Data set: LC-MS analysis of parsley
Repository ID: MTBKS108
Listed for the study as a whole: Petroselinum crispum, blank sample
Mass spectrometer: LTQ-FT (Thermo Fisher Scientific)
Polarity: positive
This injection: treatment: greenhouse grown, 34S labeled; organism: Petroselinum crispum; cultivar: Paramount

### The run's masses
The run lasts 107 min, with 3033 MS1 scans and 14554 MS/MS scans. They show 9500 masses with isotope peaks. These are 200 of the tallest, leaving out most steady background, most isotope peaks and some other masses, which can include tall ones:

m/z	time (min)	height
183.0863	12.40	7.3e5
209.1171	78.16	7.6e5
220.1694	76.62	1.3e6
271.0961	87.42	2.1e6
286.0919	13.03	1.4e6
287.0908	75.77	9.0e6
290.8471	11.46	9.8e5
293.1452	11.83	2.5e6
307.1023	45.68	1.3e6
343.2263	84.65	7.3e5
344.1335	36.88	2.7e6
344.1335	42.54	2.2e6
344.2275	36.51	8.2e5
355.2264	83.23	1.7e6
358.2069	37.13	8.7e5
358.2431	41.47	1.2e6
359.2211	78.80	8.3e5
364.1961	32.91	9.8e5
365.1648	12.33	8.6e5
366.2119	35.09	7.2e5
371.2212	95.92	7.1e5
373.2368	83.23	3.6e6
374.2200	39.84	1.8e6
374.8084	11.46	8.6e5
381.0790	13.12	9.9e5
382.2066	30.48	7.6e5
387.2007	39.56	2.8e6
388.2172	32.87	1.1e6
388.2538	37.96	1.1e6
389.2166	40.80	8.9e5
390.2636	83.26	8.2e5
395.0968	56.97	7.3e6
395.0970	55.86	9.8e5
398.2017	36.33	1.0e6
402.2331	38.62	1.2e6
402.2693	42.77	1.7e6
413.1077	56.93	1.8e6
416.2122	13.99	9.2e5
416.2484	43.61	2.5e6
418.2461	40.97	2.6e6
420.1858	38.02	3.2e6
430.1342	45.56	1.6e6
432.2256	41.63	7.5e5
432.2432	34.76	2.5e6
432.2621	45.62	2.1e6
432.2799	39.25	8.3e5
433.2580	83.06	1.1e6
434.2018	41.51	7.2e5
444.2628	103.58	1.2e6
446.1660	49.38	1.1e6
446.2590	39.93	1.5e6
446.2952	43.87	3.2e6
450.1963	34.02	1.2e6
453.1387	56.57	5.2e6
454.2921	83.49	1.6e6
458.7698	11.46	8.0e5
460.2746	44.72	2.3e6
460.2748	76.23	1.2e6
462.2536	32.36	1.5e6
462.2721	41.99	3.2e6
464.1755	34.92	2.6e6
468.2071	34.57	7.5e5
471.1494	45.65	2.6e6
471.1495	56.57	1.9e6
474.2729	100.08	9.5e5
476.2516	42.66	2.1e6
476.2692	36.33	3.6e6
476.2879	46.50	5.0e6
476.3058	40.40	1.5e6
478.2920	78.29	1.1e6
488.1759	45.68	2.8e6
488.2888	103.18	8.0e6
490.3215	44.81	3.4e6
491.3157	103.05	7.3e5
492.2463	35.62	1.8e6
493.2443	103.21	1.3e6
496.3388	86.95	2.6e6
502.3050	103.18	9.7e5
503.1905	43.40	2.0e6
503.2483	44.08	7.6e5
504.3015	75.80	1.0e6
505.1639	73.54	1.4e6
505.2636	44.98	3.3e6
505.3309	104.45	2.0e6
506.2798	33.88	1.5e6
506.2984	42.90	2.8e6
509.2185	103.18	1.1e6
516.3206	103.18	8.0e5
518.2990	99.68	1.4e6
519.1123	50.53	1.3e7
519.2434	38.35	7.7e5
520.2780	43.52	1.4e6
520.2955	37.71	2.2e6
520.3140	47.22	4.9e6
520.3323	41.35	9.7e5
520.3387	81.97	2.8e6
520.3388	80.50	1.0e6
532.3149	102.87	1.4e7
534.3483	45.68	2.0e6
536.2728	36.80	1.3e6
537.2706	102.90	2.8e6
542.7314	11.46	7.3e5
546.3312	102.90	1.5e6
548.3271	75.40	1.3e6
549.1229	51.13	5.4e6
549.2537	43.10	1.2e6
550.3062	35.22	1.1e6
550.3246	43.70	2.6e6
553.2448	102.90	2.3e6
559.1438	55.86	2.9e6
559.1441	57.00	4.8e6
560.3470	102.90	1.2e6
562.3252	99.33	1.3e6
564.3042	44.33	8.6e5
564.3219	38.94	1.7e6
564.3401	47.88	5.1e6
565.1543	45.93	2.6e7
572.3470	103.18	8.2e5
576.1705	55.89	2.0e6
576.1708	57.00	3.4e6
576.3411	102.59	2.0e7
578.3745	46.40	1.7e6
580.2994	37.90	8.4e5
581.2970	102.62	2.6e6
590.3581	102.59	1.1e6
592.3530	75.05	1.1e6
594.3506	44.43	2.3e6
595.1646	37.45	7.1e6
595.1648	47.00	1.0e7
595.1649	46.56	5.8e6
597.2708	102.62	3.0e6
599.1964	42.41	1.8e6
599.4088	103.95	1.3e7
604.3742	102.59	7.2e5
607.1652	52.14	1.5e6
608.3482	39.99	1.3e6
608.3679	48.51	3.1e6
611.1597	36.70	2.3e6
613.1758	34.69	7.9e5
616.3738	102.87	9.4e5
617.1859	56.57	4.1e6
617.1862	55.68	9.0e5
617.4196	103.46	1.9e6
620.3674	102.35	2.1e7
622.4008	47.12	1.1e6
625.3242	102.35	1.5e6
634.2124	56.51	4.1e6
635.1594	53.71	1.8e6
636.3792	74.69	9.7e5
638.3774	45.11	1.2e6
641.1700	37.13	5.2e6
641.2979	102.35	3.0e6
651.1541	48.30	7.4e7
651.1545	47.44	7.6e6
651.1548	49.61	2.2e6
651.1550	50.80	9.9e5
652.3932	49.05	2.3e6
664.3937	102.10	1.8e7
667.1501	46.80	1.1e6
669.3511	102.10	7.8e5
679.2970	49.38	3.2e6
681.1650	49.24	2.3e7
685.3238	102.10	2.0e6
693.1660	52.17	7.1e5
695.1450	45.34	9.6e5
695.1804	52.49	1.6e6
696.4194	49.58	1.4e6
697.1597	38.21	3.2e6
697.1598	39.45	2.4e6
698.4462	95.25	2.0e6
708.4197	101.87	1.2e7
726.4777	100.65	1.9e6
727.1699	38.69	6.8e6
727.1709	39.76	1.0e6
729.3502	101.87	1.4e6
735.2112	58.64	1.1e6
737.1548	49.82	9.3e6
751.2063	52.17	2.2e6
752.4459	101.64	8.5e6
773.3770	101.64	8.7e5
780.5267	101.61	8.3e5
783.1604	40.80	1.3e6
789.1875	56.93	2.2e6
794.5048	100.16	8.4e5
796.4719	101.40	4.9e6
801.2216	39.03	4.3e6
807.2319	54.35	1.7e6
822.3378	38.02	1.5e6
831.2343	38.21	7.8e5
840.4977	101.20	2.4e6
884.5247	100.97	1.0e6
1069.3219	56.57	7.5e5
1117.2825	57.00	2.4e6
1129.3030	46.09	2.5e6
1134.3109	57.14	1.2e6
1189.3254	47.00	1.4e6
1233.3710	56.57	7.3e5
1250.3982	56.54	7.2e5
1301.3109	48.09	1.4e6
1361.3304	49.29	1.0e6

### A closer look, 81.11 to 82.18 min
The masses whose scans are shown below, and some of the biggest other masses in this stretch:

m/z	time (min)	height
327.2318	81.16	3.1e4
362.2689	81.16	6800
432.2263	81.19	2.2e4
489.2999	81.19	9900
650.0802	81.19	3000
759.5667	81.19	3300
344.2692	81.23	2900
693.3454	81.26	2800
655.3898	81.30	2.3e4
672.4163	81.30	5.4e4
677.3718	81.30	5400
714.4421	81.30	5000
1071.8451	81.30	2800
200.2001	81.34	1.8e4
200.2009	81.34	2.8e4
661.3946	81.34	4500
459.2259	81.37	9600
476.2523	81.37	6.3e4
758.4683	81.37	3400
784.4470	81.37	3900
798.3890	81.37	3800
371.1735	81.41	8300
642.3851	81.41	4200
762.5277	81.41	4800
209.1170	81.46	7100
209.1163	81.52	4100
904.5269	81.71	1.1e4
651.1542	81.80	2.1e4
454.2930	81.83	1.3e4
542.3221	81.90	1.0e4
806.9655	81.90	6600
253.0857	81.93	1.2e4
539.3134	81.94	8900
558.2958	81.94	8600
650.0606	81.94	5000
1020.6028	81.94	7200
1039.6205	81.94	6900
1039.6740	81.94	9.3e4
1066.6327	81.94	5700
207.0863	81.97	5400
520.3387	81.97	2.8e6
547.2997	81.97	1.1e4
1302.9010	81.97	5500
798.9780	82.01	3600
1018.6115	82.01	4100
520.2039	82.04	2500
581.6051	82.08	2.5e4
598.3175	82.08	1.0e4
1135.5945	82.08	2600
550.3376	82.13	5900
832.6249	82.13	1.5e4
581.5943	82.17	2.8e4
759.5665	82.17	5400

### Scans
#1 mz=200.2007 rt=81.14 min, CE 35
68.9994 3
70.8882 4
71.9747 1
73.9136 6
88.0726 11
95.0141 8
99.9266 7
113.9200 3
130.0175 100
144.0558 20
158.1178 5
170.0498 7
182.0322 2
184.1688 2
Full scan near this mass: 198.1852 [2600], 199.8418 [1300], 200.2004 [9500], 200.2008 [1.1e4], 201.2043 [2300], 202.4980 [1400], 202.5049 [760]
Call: Tentative composition C12H26NO+. This scan alone may not settle the call. Much of the strong signal is not assigned to this ion. The spectrum may be mixed.

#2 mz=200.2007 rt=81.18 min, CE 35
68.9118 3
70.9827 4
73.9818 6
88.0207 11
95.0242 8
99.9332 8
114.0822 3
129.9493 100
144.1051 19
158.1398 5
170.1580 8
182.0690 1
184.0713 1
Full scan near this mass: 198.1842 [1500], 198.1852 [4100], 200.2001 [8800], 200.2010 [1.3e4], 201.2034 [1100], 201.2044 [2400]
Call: Tentative composition C12H26NO+. Much of the strong signal is not assigned to this ion.

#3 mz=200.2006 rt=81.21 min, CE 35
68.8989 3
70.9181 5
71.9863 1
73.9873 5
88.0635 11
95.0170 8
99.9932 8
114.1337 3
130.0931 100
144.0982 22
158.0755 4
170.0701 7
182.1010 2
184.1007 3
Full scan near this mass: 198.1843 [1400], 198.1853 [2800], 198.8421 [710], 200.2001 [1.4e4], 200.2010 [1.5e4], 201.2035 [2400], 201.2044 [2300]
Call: Tentative composition C12H26NO+. Much of the strong signal is not assigned to this ion. The spectrum may be mixed.

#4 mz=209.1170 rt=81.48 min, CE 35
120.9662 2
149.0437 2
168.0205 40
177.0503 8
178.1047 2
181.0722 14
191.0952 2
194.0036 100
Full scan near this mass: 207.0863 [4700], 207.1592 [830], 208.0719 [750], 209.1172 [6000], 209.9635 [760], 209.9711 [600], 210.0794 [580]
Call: Tentative composition C12H17O3+. Much of the strong signal is not assigned to this ion.

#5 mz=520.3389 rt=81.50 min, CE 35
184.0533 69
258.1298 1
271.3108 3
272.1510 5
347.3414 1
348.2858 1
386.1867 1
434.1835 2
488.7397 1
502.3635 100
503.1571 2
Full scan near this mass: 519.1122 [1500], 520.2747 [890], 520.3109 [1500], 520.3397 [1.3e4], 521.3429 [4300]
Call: Tentative composition C26H51NO7P+. This scan alone may not settle the call. Much of the strong signal is not assigned to this ion.

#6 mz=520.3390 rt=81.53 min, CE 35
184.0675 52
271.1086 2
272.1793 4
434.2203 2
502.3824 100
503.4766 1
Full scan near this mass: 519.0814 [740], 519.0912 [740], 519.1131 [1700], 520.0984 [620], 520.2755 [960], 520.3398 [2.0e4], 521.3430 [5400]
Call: Tentative composition C26H51NO7P+. This scan alone may not settle the call. Much of the strong signal is not assigned to this ion.

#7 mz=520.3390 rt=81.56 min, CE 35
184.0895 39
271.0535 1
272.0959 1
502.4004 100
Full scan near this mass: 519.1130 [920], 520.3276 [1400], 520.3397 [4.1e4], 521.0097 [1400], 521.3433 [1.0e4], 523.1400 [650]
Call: Tentative composition C26H51NO7P+. Much of the strong signal is not assigned to this ion.

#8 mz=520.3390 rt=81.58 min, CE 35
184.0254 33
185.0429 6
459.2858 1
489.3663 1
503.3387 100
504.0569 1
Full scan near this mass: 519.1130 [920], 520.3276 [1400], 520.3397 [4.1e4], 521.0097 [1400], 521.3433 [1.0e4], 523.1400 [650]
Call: Tentative composition C26H51NO7P+. This scan alone may not settle the call. (p = 0.82)

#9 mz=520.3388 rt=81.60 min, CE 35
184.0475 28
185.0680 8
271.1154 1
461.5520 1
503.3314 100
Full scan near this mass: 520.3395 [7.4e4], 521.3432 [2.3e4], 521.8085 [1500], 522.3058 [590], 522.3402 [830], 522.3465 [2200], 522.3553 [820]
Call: Tentative composition C26H51NO7P+. This scan alone may not settle the call. Much of the strong signal is not assigned to this ion.

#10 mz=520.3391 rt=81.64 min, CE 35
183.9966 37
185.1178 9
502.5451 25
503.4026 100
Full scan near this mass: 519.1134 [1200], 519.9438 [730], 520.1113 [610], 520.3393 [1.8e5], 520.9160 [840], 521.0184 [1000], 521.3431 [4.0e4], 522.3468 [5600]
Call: Tentative composition C26H51NO7P+. This scan alone may not settle the call. Much of the strong signal is not assigned to this ion.

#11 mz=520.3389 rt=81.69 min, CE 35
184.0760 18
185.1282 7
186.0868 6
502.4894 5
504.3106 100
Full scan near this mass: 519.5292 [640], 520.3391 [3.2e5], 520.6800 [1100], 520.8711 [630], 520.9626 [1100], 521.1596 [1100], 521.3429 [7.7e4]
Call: Tentative composition C26H51NO7P+. (p = 0.72). Likely class: Glycerophospholipids.
Peak formulas, by exact mass:
  504.3106: C25H47NO7P+ (CH4 lost)
  184.0760: C12H10NO+

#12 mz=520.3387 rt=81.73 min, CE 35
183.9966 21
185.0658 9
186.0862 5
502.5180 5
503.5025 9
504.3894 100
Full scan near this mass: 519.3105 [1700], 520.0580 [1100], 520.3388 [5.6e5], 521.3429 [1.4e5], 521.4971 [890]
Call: Tentative composition C26H51NO7P+. This scan alone may not settle the call. Much of the strong signal is not assigned to this ion.

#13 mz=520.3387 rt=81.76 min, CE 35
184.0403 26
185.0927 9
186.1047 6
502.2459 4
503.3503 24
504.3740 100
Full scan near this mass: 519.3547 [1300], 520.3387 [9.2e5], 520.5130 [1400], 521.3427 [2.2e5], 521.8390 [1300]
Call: Tentative composition C26H51NO7P+. This scan alone may not settle the call. Much of the strong signal is not assigned to this ion.

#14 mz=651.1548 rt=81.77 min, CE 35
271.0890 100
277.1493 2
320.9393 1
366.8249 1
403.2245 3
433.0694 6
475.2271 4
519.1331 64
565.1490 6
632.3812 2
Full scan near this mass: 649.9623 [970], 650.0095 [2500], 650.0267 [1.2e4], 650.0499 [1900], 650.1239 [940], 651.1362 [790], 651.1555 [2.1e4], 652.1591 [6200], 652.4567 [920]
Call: The ion is C29H31O17+. This scan alone may not settle the call. Much of the strong signal is not assigned to this ion.

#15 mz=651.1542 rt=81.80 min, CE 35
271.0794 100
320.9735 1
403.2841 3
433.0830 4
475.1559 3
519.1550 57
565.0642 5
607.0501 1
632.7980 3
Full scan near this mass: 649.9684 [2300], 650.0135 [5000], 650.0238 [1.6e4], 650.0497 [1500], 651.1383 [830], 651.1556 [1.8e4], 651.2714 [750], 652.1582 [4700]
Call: The ion is C29H31O17+. This scan alone may not settle the call.

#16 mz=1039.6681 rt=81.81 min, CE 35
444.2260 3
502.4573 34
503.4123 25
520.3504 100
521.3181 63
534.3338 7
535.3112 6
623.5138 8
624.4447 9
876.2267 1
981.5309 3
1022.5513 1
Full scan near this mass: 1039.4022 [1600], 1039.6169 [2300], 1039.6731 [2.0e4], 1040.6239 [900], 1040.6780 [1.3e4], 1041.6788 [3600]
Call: Tentative composition C52H101N2O14P2+. Another ion of the same compound would help confirm this. Much of the strong signal is not assigned to this ion.

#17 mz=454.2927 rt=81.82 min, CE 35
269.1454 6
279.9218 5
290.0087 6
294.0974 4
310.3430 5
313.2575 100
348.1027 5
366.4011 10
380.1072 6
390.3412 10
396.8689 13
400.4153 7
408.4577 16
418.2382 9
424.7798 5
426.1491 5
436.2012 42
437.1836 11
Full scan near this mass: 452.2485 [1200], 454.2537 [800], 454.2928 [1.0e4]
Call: The ion is C21H45NO7P+. This scan alone may not settle the call.

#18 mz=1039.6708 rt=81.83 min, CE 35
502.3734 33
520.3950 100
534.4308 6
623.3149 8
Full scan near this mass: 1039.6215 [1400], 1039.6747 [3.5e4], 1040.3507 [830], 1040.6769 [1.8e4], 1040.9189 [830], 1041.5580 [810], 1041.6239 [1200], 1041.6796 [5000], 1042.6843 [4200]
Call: Tentative composition C52H101N2O14P2+. Another ion of the same compound would help confirm this. Much of the strong signal is not assigned to this ion.

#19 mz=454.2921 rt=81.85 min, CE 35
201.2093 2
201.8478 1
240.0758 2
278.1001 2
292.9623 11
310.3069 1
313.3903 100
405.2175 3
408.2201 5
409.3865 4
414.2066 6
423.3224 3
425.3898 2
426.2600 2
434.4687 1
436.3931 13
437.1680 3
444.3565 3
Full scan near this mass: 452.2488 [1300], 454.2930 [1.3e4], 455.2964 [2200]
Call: Tentative composition C21H45NO7P+. Much of the strong signal is not assigned to this ion.

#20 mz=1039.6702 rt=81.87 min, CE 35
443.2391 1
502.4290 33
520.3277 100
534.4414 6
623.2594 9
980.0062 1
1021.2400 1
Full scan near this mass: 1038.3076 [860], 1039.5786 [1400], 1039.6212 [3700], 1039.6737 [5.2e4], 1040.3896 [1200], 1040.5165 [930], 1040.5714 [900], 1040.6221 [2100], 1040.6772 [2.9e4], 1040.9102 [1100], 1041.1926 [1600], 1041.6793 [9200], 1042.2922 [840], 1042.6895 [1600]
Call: Tentative composition C52H101N2O14P2+. Another ion of the same compound would help confirm this. Much of the strong signal is not assigned to this ion.

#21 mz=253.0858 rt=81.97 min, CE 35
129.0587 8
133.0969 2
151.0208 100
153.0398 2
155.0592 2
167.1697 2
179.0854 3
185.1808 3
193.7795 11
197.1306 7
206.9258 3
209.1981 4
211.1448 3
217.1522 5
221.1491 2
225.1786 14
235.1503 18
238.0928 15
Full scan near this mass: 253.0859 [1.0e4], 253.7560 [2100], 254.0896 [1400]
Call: Tentative composition C16H13O3+. This scan alone may not settle the call. Much of the strong signal is not assigned to this ion.

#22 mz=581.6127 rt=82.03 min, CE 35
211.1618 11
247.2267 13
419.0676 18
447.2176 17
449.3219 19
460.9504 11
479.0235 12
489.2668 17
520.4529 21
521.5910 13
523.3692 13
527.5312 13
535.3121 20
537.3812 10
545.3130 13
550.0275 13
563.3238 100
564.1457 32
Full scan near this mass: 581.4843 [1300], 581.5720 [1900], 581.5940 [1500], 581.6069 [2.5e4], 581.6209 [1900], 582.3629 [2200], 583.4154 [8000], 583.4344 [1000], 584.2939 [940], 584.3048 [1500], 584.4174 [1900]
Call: Precursor loses C2H4O2 to 521.5910.

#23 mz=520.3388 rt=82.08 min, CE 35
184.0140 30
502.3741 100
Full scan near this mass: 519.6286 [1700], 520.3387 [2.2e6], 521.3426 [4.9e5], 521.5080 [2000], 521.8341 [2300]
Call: The ion is C26H51NO7P+. This scan alone may not settle the call. Much of the strong signal is not assigned to this ion.

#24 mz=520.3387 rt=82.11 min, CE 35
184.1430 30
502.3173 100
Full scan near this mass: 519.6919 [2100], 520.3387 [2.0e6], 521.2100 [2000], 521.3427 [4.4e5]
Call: The ion is C26H51NO7P+. This scan alone may not settle the call. Much of the strong signal is not assigned to this ion.

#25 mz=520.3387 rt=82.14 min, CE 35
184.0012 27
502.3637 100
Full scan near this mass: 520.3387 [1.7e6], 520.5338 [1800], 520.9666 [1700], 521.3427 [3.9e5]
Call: The ion is C26H51NO7P+. This scan alone may not settle the call. Much of the strong signal is not assigned to this ion.

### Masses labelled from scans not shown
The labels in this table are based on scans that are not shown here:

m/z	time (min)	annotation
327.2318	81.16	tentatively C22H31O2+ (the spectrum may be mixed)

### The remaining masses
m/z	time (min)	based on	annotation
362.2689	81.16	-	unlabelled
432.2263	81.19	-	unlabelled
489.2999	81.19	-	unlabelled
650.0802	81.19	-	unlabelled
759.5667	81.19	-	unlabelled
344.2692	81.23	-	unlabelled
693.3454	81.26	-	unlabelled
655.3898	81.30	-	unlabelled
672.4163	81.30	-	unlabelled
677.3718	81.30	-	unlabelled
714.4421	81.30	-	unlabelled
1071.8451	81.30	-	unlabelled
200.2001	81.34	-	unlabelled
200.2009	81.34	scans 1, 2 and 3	tentatively C12H26NO+ (the spectrum may be mixed)
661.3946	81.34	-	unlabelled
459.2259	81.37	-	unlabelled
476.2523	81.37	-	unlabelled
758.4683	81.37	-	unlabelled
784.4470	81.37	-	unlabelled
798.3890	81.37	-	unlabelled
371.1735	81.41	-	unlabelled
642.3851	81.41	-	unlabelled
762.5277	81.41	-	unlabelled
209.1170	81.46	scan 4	tentatively C12H17O3+ (the spectrum may be mixed)
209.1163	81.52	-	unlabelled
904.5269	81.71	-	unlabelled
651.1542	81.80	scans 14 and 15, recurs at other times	probably C29H31O17+ (the spectrum may be mixed) (perhaps background, or a peak's tail)
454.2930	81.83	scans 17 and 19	probably C21H45NO7P+
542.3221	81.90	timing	probably [M+Na]+ of the molecule that gives 520.3387 (tentatively C26H50NO7P)
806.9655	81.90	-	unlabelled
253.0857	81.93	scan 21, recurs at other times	tentatively C16H13O3+ (the spectrum may be mixed) (perhaps background, or a peak's tail)
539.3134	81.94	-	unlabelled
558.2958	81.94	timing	probably [M+K]+ of the molecule that gives 520.3387 (tentatively C26H50NO7P)
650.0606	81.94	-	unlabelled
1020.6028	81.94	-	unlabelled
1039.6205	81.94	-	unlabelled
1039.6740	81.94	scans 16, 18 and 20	tentatively C52H101N2O14P2+ (the spectrum may be mixed)
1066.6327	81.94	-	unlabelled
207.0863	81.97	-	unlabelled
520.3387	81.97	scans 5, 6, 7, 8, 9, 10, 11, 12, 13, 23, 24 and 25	tentatively C26H51NO7P+ (the spectrum may be mixed), which with 542.3221 and 558.2958 fits [M+H]+ of C26H50NO7P
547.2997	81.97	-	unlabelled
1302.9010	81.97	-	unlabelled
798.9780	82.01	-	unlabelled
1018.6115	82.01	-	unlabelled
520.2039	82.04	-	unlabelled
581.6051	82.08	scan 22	unlabelled
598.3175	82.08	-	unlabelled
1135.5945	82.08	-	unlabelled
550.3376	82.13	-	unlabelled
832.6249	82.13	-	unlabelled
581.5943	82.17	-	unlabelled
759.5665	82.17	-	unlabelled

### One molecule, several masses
- At 81.97 min, 3 masses probably come from one molecule, C26H50NO7P: 520.3387 [M+H]+, 542.3221 [M+Na]+ and 558.2958 [M+K]+.